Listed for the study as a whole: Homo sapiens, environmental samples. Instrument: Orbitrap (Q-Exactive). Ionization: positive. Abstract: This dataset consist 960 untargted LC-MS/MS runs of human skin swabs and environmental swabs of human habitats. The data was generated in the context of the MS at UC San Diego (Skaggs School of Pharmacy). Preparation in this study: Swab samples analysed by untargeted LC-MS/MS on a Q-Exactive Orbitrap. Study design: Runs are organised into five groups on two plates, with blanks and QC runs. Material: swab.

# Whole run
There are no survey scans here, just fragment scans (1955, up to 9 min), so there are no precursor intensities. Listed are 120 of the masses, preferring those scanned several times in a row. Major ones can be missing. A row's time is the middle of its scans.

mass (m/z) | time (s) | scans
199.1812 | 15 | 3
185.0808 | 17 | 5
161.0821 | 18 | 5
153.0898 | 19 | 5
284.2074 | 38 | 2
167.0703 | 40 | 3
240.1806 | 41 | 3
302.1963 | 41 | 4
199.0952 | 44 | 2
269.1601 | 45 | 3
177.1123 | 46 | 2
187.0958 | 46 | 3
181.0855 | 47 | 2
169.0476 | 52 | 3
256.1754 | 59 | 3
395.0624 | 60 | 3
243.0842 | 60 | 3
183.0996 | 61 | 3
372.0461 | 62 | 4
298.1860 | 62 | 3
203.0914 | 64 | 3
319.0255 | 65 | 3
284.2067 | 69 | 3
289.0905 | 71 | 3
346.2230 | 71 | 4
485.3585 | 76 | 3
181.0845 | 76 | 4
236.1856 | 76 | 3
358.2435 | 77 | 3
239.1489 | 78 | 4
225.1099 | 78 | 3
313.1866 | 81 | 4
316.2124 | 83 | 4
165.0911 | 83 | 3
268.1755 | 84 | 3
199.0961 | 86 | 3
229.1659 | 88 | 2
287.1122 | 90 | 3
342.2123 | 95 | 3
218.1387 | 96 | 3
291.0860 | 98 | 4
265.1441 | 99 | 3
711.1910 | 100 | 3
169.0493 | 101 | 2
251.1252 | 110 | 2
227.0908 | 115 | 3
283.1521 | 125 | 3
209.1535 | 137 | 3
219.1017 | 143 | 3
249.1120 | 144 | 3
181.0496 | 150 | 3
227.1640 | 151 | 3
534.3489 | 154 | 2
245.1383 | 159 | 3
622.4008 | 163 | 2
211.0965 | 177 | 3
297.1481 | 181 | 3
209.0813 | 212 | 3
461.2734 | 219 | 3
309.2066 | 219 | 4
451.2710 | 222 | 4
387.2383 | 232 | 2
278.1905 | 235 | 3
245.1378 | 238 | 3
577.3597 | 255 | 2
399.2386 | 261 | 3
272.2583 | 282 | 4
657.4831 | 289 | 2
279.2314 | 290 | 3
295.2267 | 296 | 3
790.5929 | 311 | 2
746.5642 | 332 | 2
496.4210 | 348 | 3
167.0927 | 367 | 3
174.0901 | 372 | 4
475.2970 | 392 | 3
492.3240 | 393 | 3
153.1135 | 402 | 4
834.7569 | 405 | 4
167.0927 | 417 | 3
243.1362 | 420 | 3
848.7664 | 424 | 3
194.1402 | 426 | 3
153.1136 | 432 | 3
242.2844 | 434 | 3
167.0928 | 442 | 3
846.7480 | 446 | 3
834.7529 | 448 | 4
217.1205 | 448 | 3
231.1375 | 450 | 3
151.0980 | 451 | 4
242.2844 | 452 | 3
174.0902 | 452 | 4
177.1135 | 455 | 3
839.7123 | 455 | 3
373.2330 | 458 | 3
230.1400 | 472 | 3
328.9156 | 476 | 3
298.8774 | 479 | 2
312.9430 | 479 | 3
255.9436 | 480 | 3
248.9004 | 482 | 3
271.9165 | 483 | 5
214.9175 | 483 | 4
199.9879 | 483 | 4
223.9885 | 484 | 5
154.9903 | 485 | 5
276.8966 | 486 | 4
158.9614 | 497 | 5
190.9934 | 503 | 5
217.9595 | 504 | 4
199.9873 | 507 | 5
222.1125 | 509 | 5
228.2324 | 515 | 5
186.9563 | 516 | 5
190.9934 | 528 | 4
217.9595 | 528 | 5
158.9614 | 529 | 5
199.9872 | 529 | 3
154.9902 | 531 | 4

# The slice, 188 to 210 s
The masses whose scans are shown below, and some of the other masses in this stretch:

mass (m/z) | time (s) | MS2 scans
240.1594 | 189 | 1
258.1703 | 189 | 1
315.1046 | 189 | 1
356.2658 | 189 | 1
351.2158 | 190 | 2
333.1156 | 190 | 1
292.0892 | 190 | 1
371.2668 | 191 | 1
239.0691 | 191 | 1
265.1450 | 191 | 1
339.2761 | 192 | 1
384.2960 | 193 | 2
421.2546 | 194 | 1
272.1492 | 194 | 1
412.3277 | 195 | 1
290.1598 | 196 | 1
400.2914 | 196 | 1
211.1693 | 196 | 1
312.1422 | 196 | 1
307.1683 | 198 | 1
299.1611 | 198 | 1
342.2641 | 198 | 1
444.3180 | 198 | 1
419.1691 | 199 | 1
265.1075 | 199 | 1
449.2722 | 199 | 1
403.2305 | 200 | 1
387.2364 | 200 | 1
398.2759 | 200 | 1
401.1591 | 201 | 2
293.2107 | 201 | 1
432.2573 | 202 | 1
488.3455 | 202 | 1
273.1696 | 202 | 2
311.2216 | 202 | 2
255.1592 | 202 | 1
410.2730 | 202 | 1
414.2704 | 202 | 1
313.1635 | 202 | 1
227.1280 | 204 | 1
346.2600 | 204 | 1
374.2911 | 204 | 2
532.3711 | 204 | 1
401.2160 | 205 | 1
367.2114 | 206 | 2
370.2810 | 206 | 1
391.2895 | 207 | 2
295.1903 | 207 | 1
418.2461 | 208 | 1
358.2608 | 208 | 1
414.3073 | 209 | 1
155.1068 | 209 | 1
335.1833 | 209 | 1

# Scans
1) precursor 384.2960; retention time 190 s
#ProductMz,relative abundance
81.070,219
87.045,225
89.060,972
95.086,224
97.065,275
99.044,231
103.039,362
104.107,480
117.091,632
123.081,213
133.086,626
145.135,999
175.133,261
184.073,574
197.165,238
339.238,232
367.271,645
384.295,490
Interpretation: Neutral losses: NH3 to 367.271. Small ions: 117.091 C6H13O2+, 104.107 C5H14NO+, 103.039 C4H7O3+, 97.065 C6H9O+, 89.060 C4H9O2+. Often a marker: 104.107 (choline), 89.060 (polyethylene glycol unit); isomers are possible. No formula scored well. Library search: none.

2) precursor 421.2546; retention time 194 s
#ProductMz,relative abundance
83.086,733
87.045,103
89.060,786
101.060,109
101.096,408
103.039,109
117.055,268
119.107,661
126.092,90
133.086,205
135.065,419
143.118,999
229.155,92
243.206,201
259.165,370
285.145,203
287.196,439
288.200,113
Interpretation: Small ions: 143.118 C7H15N2O+, 119.107 C6H15O2+, 101.096 C6H13O+, 89.060 C4H9O2+, 83.086 C6H11+. Often a marker: 89.060 (polyethylene glycol unit); isomers are possible. Formula candidates: C19H37N2O8+, score 0.89. Top candidate: [M+H]+ of C19H36N2O8. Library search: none.

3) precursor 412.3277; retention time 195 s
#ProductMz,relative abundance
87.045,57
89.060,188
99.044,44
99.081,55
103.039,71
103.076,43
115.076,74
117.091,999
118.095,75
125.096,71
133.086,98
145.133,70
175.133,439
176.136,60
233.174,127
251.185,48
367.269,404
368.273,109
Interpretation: Best ion formula, uncertain: C20H46NO7+.
Ranked candidates for C20H42O7 [M+NH4]+:
- CCOCC(C)OCC(C)OCC(C)OCC(C)OCC(C)OCC(C)O (21%)
- CCOC(C)COC(C)COC(C)COC(C)COC(C)COC(C)CO (9%)
- something else (70%)

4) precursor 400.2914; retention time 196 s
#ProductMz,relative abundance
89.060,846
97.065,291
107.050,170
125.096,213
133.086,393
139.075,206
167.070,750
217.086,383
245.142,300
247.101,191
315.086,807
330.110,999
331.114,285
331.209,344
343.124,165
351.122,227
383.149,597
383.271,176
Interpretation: Composition C18H42NO8+; not identified further. This scan alone may not settle the call. Much of the strong signal is not assigned to this ion.

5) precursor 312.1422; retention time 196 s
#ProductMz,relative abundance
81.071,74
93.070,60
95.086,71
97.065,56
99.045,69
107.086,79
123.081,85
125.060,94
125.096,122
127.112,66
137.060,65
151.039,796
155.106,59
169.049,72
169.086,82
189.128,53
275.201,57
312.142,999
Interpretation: Best ion formula, uncertain: C13H23NNaO6+. Another ion of the same compound would help confirm this.

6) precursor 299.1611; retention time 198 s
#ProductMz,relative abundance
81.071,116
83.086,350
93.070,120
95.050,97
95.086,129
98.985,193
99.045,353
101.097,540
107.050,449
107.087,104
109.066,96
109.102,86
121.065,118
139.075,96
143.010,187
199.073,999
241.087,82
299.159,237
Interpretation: [M+H]+ of C12H27O6P; best candidate, uncertain: Bis(2-butoxyethyl) hydrogen phosphate, CCCCOCCOP(=O)(O)OCCOCCCC.
Ranked candidates for C12H27O6P [M+H]+:
- Bis(2-butoxyethyl) hydrogen phosphate, CCCCOCCOP(=O)(O)OCCOCCCC (59%)
- something else (41%)

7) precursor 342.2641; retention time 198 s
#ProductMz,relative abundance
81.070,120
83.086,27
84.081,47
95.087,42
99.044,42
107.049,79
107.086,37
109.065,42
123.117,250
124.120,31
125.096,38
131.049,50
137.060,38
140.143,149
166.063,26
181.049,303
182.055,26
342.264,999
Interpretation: Peaks explained: 140.143 C9H18N+, 123.117 C9H15+, 107.049 C7H7O+, 81.070 C6H9+. Best ion formula, uncertain: C19H36NO4+.

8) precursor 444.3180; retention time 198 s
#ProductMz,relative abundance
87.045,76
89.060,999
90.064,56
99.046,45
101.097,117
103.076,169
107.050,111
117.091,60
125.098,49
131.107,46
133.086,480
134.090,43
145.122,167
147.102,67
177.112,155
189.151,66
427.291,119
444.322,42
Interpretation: Likely formula C20H42O9 ([M+NH4]+, ion C20H46NO9+). Likely class: Organooxygen compounds.

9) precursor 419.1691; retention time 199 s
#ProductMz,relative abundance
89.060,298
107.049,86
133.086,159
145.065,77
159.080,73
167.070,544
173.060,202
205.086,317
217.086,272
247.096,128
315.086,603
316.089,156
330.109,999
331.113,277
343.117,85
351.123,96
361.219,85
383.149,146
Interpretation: Neutral losses: 2 H2O to 383.149. Fragment formulas: 315.086 C17H15O6+, 217.086 C13H13O3+, 205.086 C12H13O3+, 173.060 C11H9O2+, 167.070 C9H11O3+, 89.060 C4H9O2+. Likely syringaresinol, COc1cc(C2OCC3C(c4cc(OC)c(O)c(OC)c4)OCC23)cc(OC)c1O or a close isomer (C22H26O8, [M+H]+).
Ranked candidates for C22H26O8 [M+H]+:
- syringaresinol, COc1cc(C2OCC3C(c4cc(OC)c(O)c(OC)c4)OCC23)cc(OC)c1O (32%)
- something else (68%)

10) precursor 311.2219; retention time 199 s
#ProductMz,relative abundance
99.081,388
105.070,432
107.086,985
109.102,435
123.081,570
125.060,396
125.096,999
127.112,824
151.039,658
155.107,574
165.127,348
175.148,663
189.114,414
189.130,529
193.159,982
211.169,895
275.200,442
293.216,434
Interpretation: Composition C18H31O4+; not identified further.

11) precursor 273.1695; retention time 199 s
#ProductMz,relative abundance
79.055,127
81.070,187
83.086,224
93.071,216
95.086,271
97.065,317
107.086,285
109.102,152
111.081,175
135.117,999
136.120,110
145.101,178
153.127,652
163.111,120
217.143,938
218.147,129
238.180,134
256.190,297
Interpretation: Formula candidates: C14H25O5+, score 0.66. Top candidate: [M+H]+ of C14H24O5. If C14H25O5+: fragment formulas: 217.143 C11H21O4+, 153.127 C10H17O+, 135.117 C10H15+, 97.065 C6H9O+. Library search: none.

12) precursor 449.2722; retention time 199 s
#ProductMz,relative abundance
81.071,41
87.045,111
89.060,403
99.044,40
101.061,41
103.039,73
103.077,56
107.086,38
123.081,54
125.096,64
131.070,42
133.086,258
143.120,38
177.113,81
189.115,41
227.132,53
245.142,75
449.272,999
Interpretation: Appears at about the same time as scan 8, and the two masses fit one molecule, C20H42O9, as [M+NH4]+ there and [M+Na]+ here. The ion is then C20H42NaO9+.

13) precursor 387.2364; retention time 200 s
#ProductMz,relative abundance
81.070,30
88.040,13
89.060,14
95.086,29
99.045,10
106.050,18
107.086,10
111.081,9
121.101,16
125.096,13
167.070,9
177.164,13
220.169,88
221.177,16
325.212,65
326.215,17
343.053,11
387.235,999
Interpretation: Small ions: 121.101 C9H13+, 106.050 C3H8NO3+, 95.086 C7H11+, 89.060 C4H9O2+, 81.070 C6H9+. Often a marker: 89.060 (polyethylene glycol unit); isomers are possible. No formula scored well. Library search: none.

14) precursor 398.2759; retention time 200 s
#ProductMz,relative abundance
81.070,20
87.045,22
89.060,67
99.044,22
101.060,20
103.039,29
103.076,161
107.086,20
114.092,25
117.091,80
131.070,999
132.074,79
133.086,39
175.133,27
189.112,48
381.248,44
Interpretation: Assigned ions: 131.070 C6H11O3+, 117.091 C6H13O2+, 103.076 C5H11O2+, 89.060 C4H9O2+. Best ion formula, uncertain: C18H40NO8+.

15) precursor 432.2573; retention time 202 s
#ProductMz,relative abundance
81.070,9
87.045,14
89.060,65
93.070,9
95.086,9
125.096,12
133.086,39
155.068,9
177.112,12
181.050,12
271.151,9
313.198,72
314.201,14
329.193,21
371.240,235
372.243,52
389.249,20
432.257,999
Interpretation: Small ions: 125.096 C8H13O+, 89.060 C4H9O2+, 87.045 C4H7O2+. Often a marker: 89.060 (polyethylene glycol unit); isomers are possible. No formula scored well. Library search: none.

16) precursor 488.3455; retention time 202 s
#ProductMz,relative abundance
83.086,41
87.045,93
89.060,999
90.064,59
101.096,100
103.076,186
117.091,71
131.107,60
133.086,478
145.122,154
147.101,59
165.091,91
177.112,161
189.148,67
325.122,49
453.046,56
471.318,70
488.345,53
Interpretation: Likely formula C22H46O10 ([M+NH4]+, ion C22H50NO10+). Likely class: Organooxygen compounds.

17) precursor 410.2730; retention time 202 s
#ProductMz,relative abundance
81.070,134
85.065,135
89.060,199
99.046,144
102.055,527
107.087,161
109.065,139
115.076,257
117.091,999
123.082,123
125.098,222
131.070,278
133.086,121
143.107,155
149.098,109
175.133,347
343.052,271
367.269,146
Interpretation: Neutral losses: HNCO to 367.269. Small ions: 131.070 C6H11O3+, 117.091 C6H13O2+, 115.076 C6H11O2+, 102.055 C4H8NO2+, 89.060 C4H9O2+. Often a marker: 89.060 (polyethylene glycol unit); isomers are possible. No formula scored well. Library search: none.

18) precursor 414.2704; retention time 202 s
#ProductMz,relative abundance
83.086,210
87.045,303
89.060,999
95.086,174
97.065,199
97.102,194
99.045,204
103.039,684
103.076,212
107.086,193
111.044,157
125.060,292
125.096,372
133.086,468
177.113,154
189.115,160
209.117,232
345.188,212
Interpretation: Likely formula C18H36O9 ([M+NH4]+, ion C18H40NO9+). This scan alone may not settle the call.
Ranked candidates for C18H36O9 [M+NH4]+:
- CCCCOCCOCCOCCOCCOCCOCCOCC(=O)O (38%)
- something else (62%)

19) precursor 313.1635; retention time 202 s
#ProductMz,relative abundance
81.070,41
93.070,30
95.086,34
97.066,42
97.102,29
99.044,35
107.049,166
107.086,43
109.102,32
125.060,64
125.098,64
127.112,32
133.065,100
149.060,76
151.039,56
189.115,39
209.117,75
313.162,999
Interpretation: Small ions: 125.060 C7H9O2+, 107.086 C8H11+, 107.049 C7H7O+, 99.044 C5H7O2+, 81.070 C6H9+. Formula candidates: C16H25O6+, score 0.17. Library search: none.

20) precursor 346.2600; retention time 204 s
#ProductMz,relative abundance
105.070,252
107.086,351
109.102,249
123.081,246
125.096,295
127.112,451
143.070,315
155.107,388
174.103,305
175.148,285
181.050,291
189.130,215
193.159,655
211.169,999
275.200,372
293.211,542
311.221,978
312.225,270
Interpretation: Likely formula C18H32O5 ([M+NH4]+, ion C18H36NO5+).

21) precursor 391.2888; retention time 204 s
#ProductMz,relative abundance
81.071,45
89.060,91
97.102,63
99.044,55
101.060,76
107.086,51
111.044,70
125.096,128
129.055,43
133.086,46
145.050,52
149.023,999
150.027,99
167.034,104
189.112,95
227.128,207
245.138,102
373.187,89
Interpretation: Small ions: 125.096 C8H13O+, 111.044 C6H7O2+, 101.060 C5H9O2+, 97.102 C7H13+, 89.060 C4H9O2+. No formula scored well. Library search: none.

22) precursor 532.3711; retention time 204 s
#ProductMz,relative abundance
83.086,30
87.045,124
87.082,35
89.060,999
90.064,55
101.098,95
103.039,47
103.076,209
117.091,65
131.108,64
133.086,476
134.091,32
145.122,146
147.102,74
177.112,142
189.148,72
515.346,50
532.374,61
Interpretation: Best ion formula, uncertain: C24H54NO11+. This scan alone may not settle the call.

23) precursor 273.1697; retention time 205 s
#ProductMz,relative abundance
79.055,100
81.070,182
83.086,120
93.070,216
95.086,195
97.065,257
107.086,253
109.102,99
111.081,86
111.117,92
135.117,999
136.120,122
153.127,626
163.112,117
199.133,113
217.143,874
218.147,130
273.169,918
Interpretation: Likely formula C14H24O5 ([M+H]+, ion C14H25O5+).

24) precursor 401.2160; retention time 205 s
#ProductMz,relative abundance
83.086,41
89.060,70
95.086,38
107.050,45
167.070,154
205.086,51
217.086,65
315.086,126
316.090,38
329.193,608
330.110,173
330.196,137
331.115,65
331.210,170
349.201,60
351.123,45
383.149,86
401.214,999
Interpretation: Small ions: 107.050 C7H7O+, 95.086 C7H11+, 89.060 C4H9O2+, 83.086 C6H11+. No formula scored well. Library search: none.

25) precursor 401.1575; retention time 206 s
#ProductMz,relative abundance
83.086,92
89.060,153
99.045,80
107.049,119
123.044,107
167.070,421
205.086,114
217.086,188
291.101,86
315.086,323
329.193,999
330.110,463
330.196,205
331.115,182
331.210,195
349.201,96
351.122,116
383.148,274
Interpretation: Elutes with scan 9, and the two masses fit one molecule, C22H26O8, as [M+H]+ there and [M+H-H2O]+ here. The ion is then C22H25O7+.

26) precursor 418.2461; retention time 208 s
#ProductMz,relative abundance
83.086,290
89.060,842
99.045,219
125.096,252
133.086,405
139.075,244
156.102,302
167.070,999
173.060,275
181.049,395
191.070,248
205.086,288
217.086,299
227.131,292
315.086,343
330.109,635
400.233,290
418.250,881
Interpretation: Small ions: 156.102 C8H14NO2+, 125.096 C8H13O+, 99.045 C5H7O2+, 89.060 C4H9O2+, 83.086 C6H11+. Often a marker: 89.060 (polyethylene glycol unit); isomers are possible. No formula scored well. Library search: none.

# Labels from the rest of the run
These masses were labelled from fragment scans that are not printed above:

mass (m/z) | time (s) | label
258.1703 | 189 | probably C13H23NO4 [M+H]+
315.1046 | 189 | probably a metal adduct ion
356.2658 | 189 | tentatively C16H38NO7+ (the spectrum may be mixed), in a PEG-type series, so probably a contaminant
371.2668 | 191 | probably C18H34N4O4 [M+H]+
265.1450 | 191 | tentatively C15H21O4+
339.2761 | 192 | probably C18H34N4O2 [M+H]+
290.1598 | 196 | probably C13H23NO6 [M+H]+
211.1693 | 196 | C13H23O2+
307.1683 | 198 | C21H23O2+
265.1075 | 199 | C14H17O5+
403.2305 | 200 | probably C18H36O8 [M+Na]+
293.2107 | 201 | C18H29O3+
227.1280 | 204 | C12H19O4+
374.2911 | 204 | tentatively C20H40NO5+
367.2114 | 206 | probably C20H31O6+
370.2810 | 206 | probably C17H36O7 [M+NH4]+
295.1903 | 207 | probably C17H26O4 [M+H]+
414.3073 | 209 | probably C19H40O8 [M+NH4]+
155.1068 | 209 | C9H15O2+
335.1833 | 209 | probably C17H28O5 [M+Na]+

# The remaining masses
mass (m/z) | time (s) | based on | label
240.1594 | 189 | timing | probably [M+H-H2O]+ of the molecule that gives 258.1703 (C13H23NO4)
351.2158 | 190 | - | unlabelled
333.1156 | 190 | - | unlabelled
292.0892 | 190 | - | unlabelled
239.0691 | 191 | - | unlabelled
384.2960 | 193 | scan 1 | unlabelled
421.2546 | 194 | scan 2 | unlabelled
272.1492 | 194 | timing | probably [M+H-H2O]+ of the molecule that gives 290.1598 (C13H23NO6)
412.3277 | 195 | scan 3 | tentatively C20H46NO7+
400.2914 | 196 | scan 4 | probably C18H42NO8+ (the spectrum may be mixed), in a PEG-type series, so probably a contaminant
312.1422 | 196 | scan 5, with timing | probably [M+Na]+ of the molecule that gives 290.1598 (C13H23NO6)
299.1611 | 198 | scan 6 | tentatively Bis(2-butoxyethyl) hydrogen phosphate, C12H27O6P [M+H]+, usually a lab contaminant
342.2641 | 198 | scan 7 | tentatively C19H36NO4+
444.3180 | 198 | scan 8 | probably C20H42O9 [M+NH4]+, in a PEG-type series, so probably a contaminant
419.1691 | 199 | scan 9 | likely syringaresinol or an isomer, C22H26O8 [M+H]+
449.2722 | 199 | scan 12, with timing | probably [M+Na]+ of the molecule that gives 444.3180 (C20H42O9), in a PEG-type series, so probably a contaminant
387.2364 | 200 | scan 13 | unlabelled
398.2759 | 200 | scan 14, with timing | probably [M+NH4]+ of the molecule that gives 403.2305 (C18H36O8)
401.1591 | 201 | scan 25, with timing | probably [M+H-H2O]+ of the molecule that gives 419.1691 (likely syringaresinol or an isomer)
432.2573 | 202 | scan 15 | unlabelled
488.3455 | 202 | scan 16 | probably C22H46O10 [M+NH4]+, in a PEG-type series, so probably a contaminant
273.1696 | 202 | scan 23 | probably C14H24O5 [M+H]+
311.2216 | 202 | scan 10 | C18H31O4+
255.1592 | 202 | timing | probably [M+H-H2O]+ of the molecule that gives 273.1696 (C14H24O5)
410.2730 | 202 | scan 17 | unlabelled
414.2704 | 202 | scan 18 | probably C18H36O9 [M+NH4]+
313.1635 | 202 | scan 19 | unlabelled
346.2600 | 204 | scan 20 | probably C18H32O5 [M+NH4]+
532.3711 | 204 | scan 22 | tentatively C24H54NO11+, in a PEG-type series, so probably a contaminant
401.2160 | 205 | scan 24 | unlabelled
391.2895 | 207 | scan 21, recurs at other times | unlabelled (perhaps background, or a peak's tail)
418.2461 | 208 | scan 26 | unlabelled
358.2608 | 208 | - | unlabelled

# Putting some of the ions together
- At 189 s, 2 masses probably come from one molecule, C13H23NO4: 258.1703 [M+H]+ and 240.1594 [M+H-H2O]+.
- At 196 s, 3 masses probably come from one molecule, C13H23NO6: 290.1598 [M+H]+, 312.1422 [M+Na]+ and 272.1492 [M+H-H2O]+.
- At 198 s, 2 masses probably come from one molecule, C20H42O9, in a PEG-type series, so probably a contaminant: 444.3180 [M+NH4]+ and 449.2722 [M+Na]+.
- At 199 s, 2 masses probably come from one molecule, likely syringaresinol or an isomer (C22H26O8): 419.1691 [M+H]+ and 401.1591 [M+H-H2O]+.
- At 200 s, 2 masses probably come from one molecule, C18H36O8: 403.2305 [M+Na]+ and 398.2759 [M+NH4]+.
- At 202 s, 2 masses probably come from one molecule, C14H24O5: 273.1696 [M+H]+ and 255.1592 [M+H-H2O]+.